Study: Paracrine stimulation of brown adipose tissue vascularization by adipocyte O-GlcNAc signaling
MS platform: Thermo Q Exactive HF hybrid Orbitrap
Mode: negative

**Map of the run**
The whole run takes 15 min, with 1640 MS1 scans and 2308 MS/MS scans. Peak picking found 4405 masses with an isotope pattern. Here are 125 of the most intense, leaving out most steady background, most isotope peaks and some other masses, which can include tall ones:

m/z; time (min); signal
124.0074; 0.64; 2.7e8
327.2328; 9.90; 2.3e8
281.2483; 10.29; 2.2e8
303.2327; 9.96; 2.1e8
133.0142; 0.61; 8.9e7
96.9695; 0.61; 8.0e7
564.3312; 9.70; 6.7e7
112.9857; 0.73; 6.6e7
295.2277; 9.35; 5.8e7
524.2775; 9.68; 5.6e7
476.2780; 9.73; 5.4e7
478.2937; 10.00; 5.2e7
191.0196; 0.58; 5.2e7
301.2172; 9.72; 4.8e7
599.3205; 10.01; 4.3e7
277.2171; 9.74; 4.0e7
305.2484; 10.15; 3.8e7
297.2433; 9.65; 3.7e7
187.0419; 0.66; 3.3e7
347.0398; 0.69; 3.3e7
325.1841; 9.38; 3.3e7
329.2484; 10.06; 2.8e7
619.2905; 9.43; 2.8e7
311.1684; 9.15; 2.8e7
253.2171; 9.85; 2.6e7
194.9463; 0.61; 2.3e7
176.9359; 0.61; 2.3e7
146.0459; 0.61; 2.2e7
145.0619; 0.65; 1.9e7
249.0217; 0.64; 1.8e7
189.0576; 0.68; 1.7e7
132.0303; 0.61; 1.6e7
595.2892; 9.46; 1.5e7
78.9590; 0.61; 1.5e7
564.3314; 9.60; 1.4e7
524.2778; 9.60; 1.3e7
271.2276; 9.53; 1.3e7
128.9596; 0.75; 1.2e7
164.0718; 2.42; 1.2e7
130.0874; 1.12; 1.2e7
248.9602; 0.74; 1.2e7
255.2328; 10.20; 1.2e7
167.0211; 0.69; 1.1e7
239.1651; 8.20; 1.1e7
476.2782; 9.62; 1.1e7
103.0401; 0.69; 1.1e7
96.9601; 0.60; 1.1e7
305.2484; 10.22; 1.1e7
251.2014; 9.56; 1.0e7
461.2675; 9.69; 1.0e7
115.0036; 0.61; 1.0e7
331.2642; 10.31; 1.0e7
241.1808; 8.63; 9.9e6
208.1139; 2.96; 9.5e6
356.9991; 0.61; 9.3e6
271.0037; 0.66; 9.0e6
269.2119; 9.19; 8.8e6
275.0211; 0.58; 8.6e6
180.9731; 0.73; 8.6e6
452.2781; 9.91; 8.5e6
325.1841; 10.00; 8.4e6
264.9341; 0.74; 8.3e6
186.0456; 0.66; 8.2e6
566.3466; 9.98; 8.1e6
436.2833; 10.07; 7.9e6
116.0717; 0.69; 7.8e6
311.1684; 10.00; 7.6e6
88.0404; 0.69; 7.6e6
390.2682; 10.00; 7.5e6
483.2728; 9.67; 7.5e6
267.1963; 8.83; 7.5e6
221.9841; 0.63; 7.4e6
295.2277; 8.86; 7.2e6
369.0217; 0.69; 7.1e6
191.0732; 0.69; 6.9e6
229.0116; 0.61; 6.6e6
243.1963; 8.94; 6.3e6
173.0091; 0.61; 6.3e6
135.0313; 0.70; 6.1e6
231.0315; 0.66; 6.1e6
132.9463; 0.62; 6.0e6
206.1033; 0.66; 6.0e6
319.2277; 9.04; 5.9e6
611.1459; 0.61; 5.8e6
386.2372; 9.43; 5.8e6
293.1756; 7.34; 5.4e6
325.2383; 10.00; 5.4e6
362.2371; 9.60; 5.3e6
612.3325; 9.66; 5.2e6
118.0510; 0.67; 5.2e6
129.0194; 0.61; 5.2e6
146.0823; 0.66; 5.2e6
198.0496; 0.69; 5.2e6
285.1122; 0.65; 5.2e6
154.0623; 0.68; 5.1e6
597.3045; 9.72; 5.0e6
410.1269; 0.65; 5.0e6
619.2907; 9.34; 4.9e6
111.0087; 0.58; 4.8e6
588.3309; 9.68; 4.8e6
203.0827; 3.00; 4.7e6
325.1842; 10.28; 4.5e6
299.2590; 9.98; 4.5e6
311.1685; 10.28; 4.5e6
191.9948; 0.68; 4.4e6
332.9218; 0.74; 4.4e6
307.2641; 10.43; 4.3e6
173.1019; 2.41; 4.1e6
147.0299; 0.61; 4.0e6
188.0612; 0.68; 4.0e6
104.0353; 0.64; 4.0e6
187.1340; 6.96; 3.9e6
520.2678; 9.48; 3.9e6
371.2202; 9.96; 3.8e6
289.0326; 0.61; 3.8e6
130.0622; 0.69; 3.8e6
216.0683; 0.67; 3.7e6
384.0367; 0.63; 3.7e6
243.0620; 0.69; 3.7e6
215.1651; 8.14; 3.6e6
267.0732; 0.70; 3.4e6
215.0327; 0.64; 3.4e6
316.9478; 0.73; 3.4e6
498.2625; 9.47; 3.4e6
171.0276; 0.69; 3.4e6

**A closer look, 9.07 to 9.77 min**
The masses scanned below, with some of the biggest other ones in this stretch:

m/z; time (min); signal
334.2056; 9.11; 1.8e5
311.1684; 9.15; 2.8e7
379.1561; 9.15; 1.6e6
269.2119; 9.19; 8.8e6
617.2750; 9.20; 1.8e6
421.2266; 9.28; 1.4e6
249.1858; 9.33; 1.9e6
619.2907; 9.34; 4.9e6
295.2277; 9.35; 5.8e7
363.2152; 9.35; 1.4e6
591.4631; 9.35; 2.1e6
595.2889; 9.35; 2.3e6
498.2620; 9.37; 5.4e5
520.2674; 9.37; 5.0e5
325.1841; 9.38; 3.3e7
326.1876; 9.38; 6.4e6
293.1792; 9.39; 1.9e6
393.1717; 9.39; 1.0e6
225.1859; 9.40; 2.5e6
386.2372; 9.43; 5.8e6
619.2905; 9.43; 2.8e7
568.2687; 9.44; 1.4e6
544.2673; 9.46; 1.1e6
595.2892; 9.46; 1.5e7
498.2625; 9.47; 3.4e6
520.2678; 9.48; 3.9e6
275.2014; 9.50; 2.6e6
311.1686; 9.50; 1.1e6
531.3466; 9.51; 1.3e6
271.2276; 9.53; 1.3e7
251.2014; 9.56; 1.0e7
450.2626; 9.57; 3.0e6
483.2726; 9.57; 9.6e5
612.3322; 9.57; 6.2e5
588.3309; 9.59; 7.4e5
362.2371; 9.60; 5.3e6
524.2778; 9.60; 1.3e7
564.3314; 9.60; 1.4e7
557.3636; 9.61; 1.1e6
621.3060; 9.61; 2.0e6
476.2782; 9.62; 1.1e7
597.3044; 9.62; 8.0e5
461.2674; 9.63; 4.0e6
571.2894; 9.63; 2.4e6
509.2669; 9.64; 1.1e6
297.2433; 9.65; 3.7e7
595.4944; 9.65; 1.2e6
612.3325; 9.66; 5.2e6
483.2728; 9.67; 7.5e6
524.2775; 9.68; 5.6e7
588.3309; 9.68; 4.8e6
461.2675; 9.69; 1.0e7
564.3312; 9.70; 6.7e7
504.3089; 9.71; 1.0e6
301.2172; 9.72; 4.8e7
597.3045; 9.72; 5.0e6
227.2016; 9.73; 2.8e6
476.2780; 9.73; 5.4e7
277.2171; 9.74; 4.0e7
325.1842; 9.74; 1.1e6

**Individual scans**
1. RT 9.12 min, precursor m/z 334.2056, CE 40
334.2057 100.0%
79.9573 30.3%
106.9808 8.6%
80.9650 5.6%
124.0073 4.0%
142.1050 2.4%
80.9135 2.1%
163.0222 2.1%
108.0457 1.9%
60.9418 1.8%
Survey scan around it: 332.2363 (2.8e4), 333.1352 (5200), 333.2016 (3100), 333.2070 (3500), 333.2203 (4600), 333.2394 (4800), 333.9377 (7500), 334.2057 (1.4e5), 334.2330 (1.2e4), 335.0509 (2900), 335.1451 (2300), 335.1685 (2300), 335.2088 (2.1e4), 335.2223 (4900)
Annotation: Tentatively N-tetradecanoyl-taurine, CCCCCCCCCCCCCC(=O)NCCS(=O)(=O)O or a related isomer (C16H33NO4S, [M-H]-). Estimated probability 0.61. Class: Fatty Acyls.
Assigned peaks: 80.9650 HO3S-; 106.9808 C2H3O3S-; 108.0457 C6H6NO-; 124.0073 C2H6NO3S-; 163.0222 C9H7OS-; 334.2057 C16H32NO4S- precursor

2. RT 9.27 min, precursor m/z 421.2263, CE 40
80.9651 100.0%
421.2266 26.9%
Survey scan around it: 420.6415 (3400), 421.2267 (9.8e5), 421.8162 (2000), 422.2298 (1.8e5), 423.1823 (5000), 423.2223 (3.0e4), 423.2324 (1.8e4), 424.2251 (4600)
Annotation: Tentatively Docusate, CCCCC(CC)COC(=O)CC(C(=O)OCC(CC)CCCC)S(=O)(=O)O (C20H38O7S, [M-H]-). Estimated probability 0.53. Class: Fatty Acyls. This scan alone may not settle the call.
Structure candidates for C20H38O7S [M-H]-, most likely first: Docusate, CCCCC(CC)COC(=O)CC(C(=O)OCC(CC)CCCC)S(=O)(=O)O 0.53; 1,4-dioctoxy-1,4-dioxobutane-2-sulfonic acid, CCCCCCCCOC(=O)CC(C(=O)OCCCCCCCC)S(=O)(=O)O 0.10; none of these 0.37
Assigned peaks: 80.9651 HO3S-; 421.2266 C20H37O7S- precursor

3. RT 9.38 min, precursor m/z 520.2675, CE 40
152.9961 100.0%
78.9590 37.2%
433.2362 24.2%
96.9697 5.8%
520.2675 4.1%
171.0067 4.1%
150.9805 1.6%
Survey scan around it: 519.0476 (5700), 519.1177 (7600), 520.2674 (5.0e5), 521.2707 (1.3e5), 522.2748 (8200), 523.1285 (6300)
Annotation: Ion formula C24H43NO9P-; adduct and structure open. Estimated probability 1.00. Class: Glycerophospholipids.
Assigned peaks: 78.9590 O3P-; 96.9697 H2O4P-; 152.9961 C3H6O5P-; 171.0067 C3H8O6P-; 433.2362 C21H38O7P- (loss of C3H5NO2); 520.2675 C24H43NO9P- precursor

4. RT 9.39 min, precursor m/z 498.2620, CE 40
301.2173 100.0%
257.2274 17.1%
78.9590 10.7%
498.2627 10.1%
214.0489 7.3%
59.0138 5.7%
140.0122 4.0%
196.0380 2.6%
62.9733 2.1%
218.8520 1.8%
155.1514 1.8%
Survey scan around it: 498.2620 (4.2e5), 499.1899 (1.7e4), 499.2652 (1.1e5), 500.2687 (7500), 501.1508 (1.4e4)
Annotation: lysophosphatidylethanolamine; LPE 20:5; C25H42NO7P; [M-H]-.
Assigned peaks: 59.0138 C2H3O2-; 78.9590 O3P-; 140.0122 C2H7NO4P-; 214.0489 C5H13NO6P-; 257.2274 C19H29-; 301.2173 C20H29O2- (loss of C5H12NO5P); 498.2627 C25H41NO7P- precursor

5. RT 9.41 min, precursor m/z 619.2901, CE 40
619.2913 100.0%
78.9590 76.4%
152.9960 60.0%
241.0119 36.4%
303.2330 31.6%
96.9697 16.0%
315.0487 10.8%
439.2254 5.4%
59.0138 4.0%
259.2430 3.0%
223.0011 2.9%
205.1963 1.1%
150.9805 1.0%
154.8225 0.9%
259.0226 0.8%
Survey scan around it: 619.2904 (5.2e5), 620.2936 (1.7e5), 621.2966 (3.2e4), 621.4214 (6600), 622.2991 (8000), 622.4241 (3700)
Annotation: Level 3: LPI 20:4 | C29H49O12P | [M-H]-. Double-bond position and branching are not determined.
Assigned peaks: 59.0138 C2H3O2-; 78.9590 O3P-; 96.9697 H2O4P-; 152.9960 C3H6O5P-; 241.0119 C6H10O8P-; 303.2330 C20H31O2-; 315.0487 C9H16O10P-; 439.2254 C23H36O6P- (loss of C6H12O6); 619.2913 C29H48O12P- precursor

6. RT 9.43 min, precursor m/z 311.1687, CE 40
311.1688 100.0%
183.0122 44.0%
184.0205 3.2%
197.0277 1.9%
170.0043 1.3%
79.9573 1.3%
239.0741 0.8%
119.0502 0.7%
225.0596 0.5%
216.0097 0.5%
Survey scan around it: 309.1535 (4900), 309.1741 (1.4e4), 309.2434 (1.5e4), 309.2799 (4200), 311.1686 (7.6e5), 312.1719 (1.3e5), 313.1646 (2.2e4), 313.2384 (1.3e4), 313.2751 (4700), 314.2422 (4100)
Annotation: C17H27O3S-; most likely C17H28O3S as [M-H]-. No structure assigned. Estimated probability 0.99. Class: Benzene and substituted derivatives.
Structure candidates for C17H28O3S [M-H]-, most likely first: 4-undecan-3-ylbenzenesulfonic acid, CCCCCCCCC(CC)c1ccc(S(=O)(=O)O)cc1 0.13; 4-undecan-6-ylbenzenesulfonic acid, CCCCCC(CCCCC)c1ccc(S(=O)(=O)O)cc1 0.11; C11-LAS, CCCCCCC(CCCC)c1ccc(S(=O)(=O)O)cc1 0.07; 4-undecan-2-ylbenzenesulfonic acid, CCCCCCCCCC(C)c1ccc(S(=O)(=O)O)cc1 0.07; none of these 0.62
Assigned peaks: 183.0122 C8H7O3S- (loss of C9H20); 197.0277 C9H9O3S- (loss of C8H18); 311.1688 C17H27O3S- precursor

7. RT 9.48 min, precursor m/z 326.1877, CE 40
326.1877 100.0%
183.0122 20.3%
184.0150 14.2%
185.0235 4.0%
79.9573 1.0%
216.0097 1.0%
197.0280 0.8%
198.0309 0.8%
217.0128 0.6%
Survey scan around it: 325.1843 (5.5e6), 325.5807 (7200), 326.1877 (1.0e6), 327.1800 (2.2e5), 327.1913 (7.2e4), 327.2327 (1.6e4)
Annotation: C18H29O3S-; most likely C18H30O3S as [M-H]-. No structure assigned. Estimated probability 0.93. Class: Benzene and substituted derivatives. The selected precursor is its M+1 isotope peak.

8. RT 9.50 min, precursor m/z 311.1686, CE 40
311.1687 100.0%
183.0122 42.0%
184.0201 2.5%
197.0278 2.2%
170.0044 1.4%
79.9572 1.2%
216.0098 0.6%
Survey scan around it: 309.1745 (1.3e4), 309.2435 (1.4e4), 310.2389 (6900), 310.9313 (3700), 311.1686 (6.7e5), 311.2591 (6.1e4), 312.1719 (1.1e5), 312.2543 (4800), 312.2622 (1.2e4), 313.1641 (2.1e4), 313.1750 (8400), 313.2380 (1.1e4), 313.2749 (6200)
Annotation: C17H27O3S-; most likely C17H28O3S as [M-H]-. No structure assigned. Estimated probability 0.99. Class: Benzene and substituted derivatives.
Structure candidates for C17H28O3S [M-H]-, most likely first: 4-undecan-3-ylbenzenesulfonic acid, CCCCCCCCC(CC)c1ccc(S(=O)(=O)O)cc1 0.13; 4-undecan-6-ylbenzenesulfonic acid, CCCCCC(CCCCC)c1ccc(S(=O)(=O)O)cc1 0.11; C11-LAS, CCCCCCC(CCCC)c1ccc(S(=O)(=O)O)cc1 0.07; 4-undecan-2-ylbenzenesulfonic acid, CCCCCCCCCC(C)c1ccc(S(=O)(=O)O)cc1 0.07; none of these 0.62
Assigned peaks: 183.0122 C8H7O3S- (loss of C9H20); 197.0278 C9H9O3S- (loss of C8H18); 311.1687 C17H27O3S- precursor

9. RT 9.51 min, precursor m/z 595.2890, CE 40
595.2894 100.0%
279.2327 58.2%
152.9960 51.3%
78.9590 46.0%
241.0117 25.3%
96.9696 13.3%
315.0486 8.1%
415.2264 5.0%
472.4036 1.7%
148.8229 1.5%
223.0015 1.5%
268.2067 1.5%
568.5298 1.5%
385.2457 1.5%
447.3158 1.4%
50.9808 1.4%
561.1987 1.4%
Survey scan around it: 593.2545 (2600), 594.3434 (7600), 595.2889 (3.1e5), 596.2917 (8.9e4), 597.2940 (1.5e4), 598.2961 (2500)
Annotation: Fragments are those of a lysophosphatidylinositol. Mass fits LPI 18:2, C27H49O12P, as [M-H]-.
Assigned peaks: 78.9590 O3P-; 96.9696 H2O4P-; 152.9960 C3H6O5P-; 241.0117 C6H10O8P-; 279.2327 C18H31O2-; 315.0486 C9H16O10P-; 415.2264 C21H36O6P- (loss of C6H12O6); 595.2894 C27H48O12P- precursor

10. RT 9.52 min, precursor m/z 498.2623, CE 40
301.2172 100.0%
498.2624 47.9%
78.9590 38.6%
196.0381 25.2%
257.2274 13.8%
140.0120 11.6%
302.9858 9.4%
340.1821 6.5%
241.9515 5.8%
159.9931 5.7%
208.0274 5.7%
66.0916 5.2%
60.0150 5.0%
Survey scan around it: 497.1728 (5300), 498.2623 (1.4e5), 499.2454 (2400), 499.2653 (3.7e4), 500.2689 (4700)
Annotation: LPE 20:5, C25H42NO7P, [M-H]-; lysophosphatidylethanolamine by its class-specific fragments.
Assigned peaks: 78.9590 O3P-; 140.0120 C2H7NO4P-; 196.0381 C5H11NO5P-; 257.2274 C19H29-; 301.2172 C20H29O2- (loss of C5H12NO5P); 498.2624 C25H41NO7P- precursor

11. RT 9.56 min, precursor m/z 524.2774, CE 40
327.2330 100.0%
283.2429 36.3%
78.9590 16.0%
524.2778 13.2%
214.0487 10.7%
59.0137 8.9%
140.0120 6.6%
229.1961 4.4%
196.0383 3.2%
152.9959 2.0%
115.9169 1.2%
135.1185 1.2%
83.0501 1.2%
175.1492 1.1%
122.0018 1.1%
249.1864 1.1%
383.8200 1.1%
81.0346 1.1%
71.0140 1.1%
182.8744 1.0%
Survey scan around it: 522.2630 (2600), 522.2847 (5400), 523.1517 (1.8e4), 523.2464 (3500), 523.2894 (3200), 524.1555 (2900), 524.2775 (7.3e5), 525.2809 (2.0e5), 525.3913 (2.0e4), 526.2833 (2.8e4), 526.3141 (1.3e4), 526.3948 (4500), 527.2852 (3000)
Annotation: LPE 22:6, C27H44NO7P, [M-H]-; lysophosphatidylethanolamine by its class-specific fragments. The chain is known only by its carbons and double bonds.
Assigned peaks: 59.0137 C2H3O2-; 78.9590 O3P-; 140.0120 C2H7NO4P-; 214.0487 C5H13NO6P-; 229.1961 C17H25-; 283.2429 C21H31-; 327.2330 C22H31O2- (loss of C5H12NO5P); 524.2778 C27H43NO7P- precursor

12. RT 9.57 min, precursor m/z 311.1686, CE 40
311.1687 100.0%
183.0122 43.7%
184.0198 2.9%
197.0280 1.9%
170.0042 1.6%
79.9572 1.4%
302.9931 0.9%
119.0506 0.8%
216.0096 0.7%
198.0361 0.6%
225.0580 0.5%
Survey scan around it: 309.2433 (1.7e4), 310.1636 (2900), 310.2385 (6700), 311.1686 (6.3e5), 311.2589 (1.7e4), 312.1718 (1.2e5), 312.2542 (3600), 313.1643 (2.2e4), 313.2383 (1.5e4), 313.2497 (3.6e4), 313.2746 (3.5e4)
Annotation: C17H27O3S-; most likely C17H28O3S as [M-H]-. No structure assigned. Estimated probability 0.99. Class: Benzene and substituted derivatives.
Structure candidates for C17H28O3S [M-H]-, most likely first: 4-undecan-3-ylbenzenesulfonic acid, CCCCCCCCC(CC)c1ccc(S(=O)(=O)O)cc1 0.13; 4-undecan-6-ylbenzenesulfonic acid, CCCCCC(CCCCC)c1ccc(S(=O)(=O)O)cc1 0.11; C11-LAS, CCCCCCC(CCCC)c1ccc(S(=O)(=O)O)cc1 0.07; 4-undecan-2-ylbenzenesulfonic acid, CCCCCCCCCC(C)c1ccc(S(=O)(=O)O)cc1 0.07; none of these 0.62
Assigned peaks: 183.0122 C8H7O3S- (loss of C9H20); 197.0280 C9H9O3S- (loss of C8H18); 311.1687 C17H27O3S- precursor

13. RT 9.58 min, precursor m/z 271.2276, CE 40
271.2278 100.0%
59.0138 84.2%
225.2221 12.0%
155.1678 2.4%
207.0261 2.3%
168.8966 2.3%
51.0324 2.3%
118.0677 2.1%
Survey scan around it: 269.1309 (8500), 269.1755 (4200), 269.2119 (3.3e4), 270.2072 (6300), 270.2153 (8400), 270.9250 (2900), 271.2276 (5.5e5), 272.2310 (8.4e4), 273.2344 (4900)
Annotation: Ion formula C16H31O3-; adduct and structure open. Estimated probability 0.92.
Assigned peaks: 59.0138 C2H3O2-; 225.2221 C15H29O- (loss of CH2O2); 271.2278 C16H31O3- precursor

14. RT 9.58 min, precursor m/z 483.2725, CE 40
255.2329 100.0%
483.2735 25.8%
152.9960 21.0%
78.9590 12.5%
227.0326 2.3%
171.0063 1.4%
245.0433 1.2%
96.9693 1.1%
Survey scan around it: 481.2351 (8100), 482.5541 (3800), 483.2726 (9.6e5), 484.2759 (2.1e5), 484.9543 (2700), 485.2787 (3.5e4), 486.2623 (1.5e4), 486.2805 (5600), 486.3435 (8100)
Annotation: Fragments are those of a lysophosphatidylglycerol. Mass fits LPG 16:0, C22H45O9P, as [M-H]-. Branching and the place of the chain on the backbone are not determined.
Assigned peaks: 78.9590 O3P-; 152.9960 C3H6O5P-; 255.2329 C16H31O2-; 483.2735 C22H44O9P- precursor

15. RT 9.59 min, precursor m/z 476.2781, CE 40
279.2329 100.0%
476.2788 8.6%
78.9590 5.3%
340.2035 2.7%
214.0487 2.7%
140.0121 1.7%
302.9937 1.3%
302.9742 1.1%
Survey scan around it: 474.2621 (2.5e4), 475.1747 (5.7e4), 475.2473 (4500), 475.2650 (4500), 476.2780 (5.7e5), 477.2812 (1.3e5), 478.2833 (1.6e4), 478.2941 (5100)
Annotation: Fragments are those of a lysophosphatidylethanolamine. Mass fits LPE 18:2, C23H44NO7P, as [M-H]-.
Assigned peaks: 78.9590 O3P-; 279.2329 C18H31O2- (loss of C5H12NO5P); 476.2788 C23H43NO7P- precursor

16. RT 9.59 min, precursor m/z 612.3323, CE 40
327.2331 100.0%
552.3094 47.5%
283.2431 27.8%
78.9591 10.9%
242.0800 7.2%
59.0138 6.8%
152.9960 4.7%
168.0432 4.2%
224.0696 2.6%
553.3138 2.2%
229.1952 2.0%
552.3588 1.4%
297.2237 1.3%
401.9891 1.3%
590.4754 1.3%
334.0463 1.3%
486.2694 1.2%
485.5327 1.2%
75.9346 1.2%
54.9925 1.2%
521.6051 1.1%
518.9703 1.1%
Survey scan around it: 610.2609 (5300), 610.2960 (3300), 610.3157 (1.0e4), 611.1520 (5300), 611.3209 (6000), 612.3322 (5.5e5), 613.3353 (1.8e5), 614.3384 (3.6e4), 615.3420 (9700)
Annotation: lysophosphatidylcholine; LPC 22:6; C30H50NO7P; [M+HCOO]-.
Assigned peaks: 59.0138 C2H3O2-; 78.9591 O3P-; 152.9960 C3H6O5P-; 168.0432 C4H11NO4P-; 242.0800 C7H17NO6P-; 283.2431 C21H31-; 327.2331 C22H31O2-; 552.3094 C29H47NO7P- (loss of C2H4O2)

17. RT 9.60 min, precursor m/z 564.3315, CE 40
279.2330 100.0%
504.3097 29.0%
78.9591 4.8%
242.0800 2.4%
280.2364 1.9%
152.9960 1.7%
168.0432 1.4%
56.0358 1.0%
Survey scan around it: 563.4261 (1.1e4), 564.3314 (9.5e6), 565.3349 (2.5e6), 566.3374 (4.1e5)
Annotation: LPC 18:2, C26H50NO7P, [M+HCOO]-; lysophosphatidylcholine by its class-specific fragments.
Assigned peaks: 78.9591 O3P-; 279.2330 C18H31O2-; 504.3097 C25H47NO7P- (loss of C2H4O2)

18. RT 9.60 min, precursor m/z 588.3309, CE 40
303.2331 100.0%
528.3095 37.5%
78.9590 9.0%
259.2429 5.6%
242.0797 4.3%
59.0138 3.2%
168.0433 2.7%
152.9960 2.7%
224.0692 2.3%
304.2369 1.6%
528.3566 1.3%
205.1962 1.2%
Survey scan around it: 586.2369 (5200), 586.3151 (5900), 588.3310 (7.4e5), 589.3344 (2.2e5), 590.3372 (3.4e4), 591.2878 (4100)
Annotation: [M+HCOO]- of LPC 20:4, C28H50NO7P (rule-based lipid annotation).
Assigned peaks: 78.9590 O3P-; 242.0797 C7H17NO6P-; 259.2429 C19H31-; 303.2331 C20H31O2-; 528.3095 C27H47NO7P- (loss of C2H4O2)

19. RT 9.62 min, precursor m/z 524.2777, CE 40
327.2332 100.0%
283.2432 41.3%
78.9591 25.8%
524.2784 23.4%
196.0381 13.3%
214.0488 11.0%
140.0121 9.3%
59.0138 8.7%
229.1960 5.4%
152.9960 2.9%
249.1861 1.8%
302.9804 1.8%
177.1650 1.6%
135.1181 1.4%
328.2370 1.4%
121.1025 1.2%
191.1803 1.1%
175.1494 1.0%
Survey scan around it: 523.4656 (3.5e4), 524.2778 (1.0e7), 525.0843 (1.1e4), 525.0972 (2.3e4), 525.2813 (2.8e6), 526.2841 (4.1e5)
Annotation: Lipid: LPE 22:6 (C27H44NO7P, [M-H]-).
Assigned peaks: 59.0138 C2H3O2-; 78.9591 O3P-; 140.0121 C2H7NO4P-; 196.0381 C5H11NO5P-; 214.0488 C5H13NO6P-; 229.1960 C17H25-; 283.2432 C21H31-; 327.2332 C22H31O2- (loss of C5H12NO5P); 524.2784 C27H43NO7P- precursor

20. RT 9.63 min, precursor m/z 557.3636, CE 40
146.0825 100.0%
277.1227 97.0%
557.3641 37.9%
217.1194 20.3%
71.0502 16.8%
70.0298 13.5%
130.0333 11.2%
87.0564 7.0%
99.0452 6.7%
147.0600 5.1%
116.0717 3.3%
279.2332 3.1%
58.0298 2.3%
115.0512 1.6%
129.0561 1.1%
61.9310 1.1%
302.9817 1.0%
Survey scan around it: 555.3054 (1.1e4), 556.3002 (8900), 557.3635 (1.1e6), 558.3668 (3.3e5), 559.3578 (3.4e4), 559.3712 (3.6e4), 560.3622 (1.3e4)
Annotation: Ranked ion formulas (unconfirmed): C29H53N2O6S- 0.33. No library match.

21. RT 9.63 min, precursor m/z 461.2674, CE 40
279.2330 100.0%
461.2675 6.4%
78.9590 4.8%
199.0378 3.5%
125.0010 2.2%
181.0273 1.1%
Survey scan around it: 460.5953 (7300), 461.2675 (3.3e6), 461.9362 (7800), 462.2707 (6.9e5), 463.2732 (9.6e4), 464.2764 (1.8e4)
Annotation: C23H42O7P-; most likely C23H43O7P as [M-H]-. No structure assigned. Estimated probability 0.99. Class: Glycerophospholipids.
Structure candidates for C23H43O7P [M-H]-, most likely first: CCCCCC=CCC=CCCCCCCCC(=O)OCC(O)COP(=O)(O)OCC 0.50; CCCCCC=CCC=CCCCCCCCC(=O)OC(CO)COP(=O)(O)OCC (in silico) 0.04; none of these 0.46
Assigned peaks: 78.9590 O3P-; 279.2330 C18H31O2- (loss of C5H11O5P); 461.2675 C23H42O7P- precursor

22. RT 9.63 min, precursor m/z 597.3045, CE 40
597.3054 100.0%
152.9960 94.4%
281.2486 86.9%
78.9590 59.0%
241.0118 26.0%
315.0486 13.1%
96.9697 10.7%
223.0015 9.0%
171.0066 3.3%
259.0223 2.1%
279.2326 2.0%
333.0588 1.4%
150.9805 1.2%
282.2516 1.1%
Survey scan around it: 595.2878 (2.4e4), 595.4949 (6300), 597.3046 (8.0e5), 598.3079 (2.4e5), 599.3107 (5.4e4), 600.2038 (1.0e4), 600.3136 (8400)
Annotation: [M-H]- of LPI 18:1, C27H51O12P (rule-based lipid annotation).
Assigned peaks: 78.9590 O3P-; 96.9697 H2O4P-; 152.9960 C3H6O5P-; 223.0015 C6H8O7P-; 241.0118 C6H10O8P-; 281.2486 C18H33O2-; 315.0486 C9H16O10P-; 597.3054 C27H50O12P- precursor

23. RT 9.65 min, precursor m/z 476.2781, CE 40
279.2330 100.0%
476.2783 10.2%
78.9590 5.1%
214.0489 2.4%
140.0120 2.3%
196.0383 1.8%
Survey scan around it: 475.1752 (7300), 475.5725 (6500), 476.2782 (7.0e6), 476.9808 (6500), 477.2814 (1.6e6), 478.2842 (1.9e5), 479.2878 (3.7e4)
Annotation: Lipid: LPE 18:2 (C23H44NO7P, [M-H]-).
Assigned peaks: 78.9590 O3P-; 279.2330 C18H31O2- (loss of C5H12NO5P); 476.2783 C23H43NO7P- precursor

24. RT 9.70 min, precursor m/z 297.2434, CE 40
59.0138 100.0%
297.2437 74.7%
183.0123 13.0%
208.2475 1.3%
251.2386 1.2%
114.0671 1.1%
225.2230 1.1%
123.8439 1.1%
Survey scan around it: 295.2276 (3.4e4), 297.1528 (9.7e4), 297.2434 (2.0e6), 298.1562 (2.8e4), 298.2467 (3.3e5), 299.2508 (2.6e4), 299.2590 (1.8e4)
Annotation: Ion formula C18H33O3-; adduct and structure open. Estimated probability 0.99.
Assigned peaks: 59.0138 C2H3O2-; 297.2437 C18H33O3- precursor

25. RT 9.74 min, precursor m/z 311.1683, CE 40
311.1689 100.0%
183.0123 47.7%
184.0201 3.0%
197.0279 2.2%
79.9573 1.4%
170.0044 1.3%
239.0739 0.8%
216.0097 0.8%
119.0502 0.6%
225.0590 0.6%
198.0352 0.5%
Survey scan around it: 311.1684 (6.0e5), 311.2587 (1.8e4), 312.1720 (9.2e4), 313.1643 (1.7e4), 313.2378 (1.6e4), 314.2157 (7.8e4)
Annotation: C17H27O3S-; most likely C17H28O3S as [M-H]-. No structure assigned. Estimated probability 0.99. Class: Benzene and substituted derivatives.
Structure candidates for C17H28O3S [M-H]-, most likely first: 4-undecan-3-ylbenzenesulfonic acid, CCCCCCCCC(CC)c1ccc(S(=O)(=O)O)cc1 0.13; 4-undecan-6-ylbenzenesulfonic acid, CCCCCC(CCCCC)c1ccc(S(=O)(=O)O)cc1 0.11; C11-LAS, CCCCCCC(CCCC)c1ccc(S(=O)(=O)O)cc1 0.07; 4-undecan-2-ylbenzenesulfonic acid, CCCCCCCCCC(C)c1ccc(S(=O)(=O)O)cc1 0.07; none of these 0.62
Assigned peaks: 183.0123 C8H7O3S- (loss of C9H20); 197.0279 C9H9O3S- (loss of C8H18); 311.1689 C17H27O3S- precursor

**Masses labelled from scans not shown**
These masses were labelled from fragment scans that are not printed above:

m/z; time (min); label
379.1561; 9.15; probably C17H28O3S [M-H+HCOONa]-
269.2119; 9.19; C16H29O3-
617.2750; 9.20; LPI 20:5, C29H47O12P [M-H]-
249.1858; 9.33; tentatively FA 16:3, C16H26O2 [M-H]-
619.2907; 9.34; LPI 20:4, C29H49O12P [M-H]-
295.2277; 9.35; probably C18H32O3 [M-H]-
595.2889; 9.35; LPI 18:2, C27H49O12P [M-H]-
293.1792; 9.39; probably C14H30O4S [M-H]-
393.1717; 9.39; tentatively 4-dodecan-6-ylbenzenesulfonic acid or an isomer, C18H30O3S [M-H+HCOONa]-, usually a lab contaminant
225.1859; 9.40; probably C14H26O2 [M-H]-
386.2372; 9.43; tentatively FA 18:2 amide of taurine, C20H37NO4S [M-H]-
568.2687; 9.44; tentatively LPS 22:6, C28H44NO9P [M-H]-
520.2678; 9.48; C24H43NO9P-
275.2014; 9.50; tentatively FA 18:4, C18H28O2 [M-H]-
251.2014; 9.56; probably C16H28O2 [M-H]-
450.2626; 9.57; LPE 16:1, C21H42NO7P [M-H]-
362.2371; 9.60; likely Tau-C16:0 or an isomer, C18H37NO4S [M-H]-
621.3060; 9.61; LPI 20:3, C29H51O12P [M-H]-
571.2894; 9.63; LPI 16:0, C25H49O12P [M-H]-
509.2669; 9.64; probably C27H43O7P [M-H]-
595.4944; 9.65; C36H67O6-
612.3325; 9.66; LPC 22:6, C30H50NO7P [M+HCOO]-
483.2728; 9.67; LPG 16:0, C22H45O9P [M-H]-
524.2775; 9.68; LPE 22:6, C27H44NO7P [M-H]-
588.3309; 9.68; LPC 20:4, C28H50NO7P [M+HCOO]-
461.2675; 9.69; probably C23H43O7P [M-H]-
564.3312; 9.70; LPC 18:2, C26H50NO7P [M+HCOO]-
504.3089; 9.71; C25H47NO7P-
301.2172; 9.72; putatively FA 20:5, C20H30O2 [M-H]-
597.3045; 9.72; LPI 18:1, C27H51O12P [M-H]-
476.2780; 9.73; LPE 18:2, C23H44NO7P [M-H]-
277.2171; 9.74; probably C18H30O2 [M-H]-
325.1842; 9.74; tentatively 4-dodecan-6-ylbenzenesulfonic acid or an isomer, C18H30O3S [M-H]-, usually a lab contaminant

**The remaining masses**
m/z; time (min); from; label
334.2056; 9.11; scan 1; tentatively N-tetradecanoyl-taurine or an isomer, C16H33NO4S [M-H]-
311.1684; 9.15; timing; probably [M-H]- of the molecule that gives 379.1561 (C17H28O3S)
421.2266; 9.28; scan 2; tentatively Docusate, C20H38O7S [M-H]-, usually a lab contaminant
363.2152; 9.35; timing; probably [M-H+HCOONa]- of the molecule that gives 295.2277 (C18H32O3)
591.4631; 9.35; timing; probably [2M-H]- of the molecule that gives 295.2277 (C18H32O3)
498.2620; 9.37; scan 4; LPE 20:5, C25H42NO7P [M-H]-
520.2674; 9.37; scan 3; C24H43NO9P-
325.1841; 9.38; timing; probably [M-H]- of the molecule that gives 393.1717 (tentatively 4-dodecan-6-ylbenzenesulfonic acid or an isomer), usually a lab contaminant
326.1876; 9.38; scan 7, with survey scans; probably an isotope peak of 325.1841
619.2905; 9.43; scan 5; LPI 20:4, C29H49O12P [M-H]-
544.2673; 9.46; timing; probably [M+HCOO]- of the molecule that gives 498.2625 (LPE 20:5)
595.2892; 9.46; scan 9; LPI 18:2, C27H49O12P [M-H]-
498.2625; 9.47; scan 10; LPE 20:5, C25H42NO7P [M-H]-
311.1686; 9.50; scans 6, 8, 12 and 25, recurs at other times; probably C17H28O3S [M-H]- (perhaps background, or a peak's tail)
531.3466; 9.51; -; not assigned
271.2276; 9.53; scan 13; C16H31O3-
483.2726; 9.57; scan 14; LPG 16:0, C22H45O9P [M-H]-
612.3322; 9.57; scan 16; LPC 22:6, C30H50NO7P [M+HCOO]-
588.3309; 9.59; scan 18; LPC 20:4, C28H50NO7P [M+HCOO]-
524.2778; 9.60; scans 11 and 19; LPE 22:6, C27H44NO7P [M-H]-
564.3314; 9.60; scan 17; LPC 18:2, C26H50NO7P [M+HCOO]-
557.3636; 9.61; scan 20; not assigned
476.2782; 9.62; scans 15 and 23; LPE 18:2, C23H44NO7P [M-H]-
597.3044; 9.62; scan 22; LPI 18:1, C27H51O12P [M-H]-
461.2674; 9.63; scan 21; probably C23H43O7P [M-H]-
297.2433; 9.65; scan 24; C18H33O3-
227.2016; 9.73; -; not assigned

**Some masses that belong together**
- At 9.15 min, 2 masses probably come from one molecule, C17H28O3S: 379.1561 [M-H+HCOONa]- and 311.1684 [M-H]-.
- At 9.35 min, 3 masses probably come from one molecule, C18H32O3: 295.2277 [M-H]-, 363.2152 [M-H+HCOONa]- and 591.4631 [2M-H]-.
- At 9.39 min, 2 masses probably come from one molecule, tentatively 4-dodecan-6-ylbenzenesulfonic acid or an isomer (C18H30O3S), usually a lab contaminant: 393.1717 [M-H+HCOONa]- and 325.1841 [M-H]-.
- At 9.47 min, 2 masses probably come from one molecule, LPE 20:5 (C25H42NO7P): 498.2625 [M-H]- and 544.2673 [M+HCOO]-.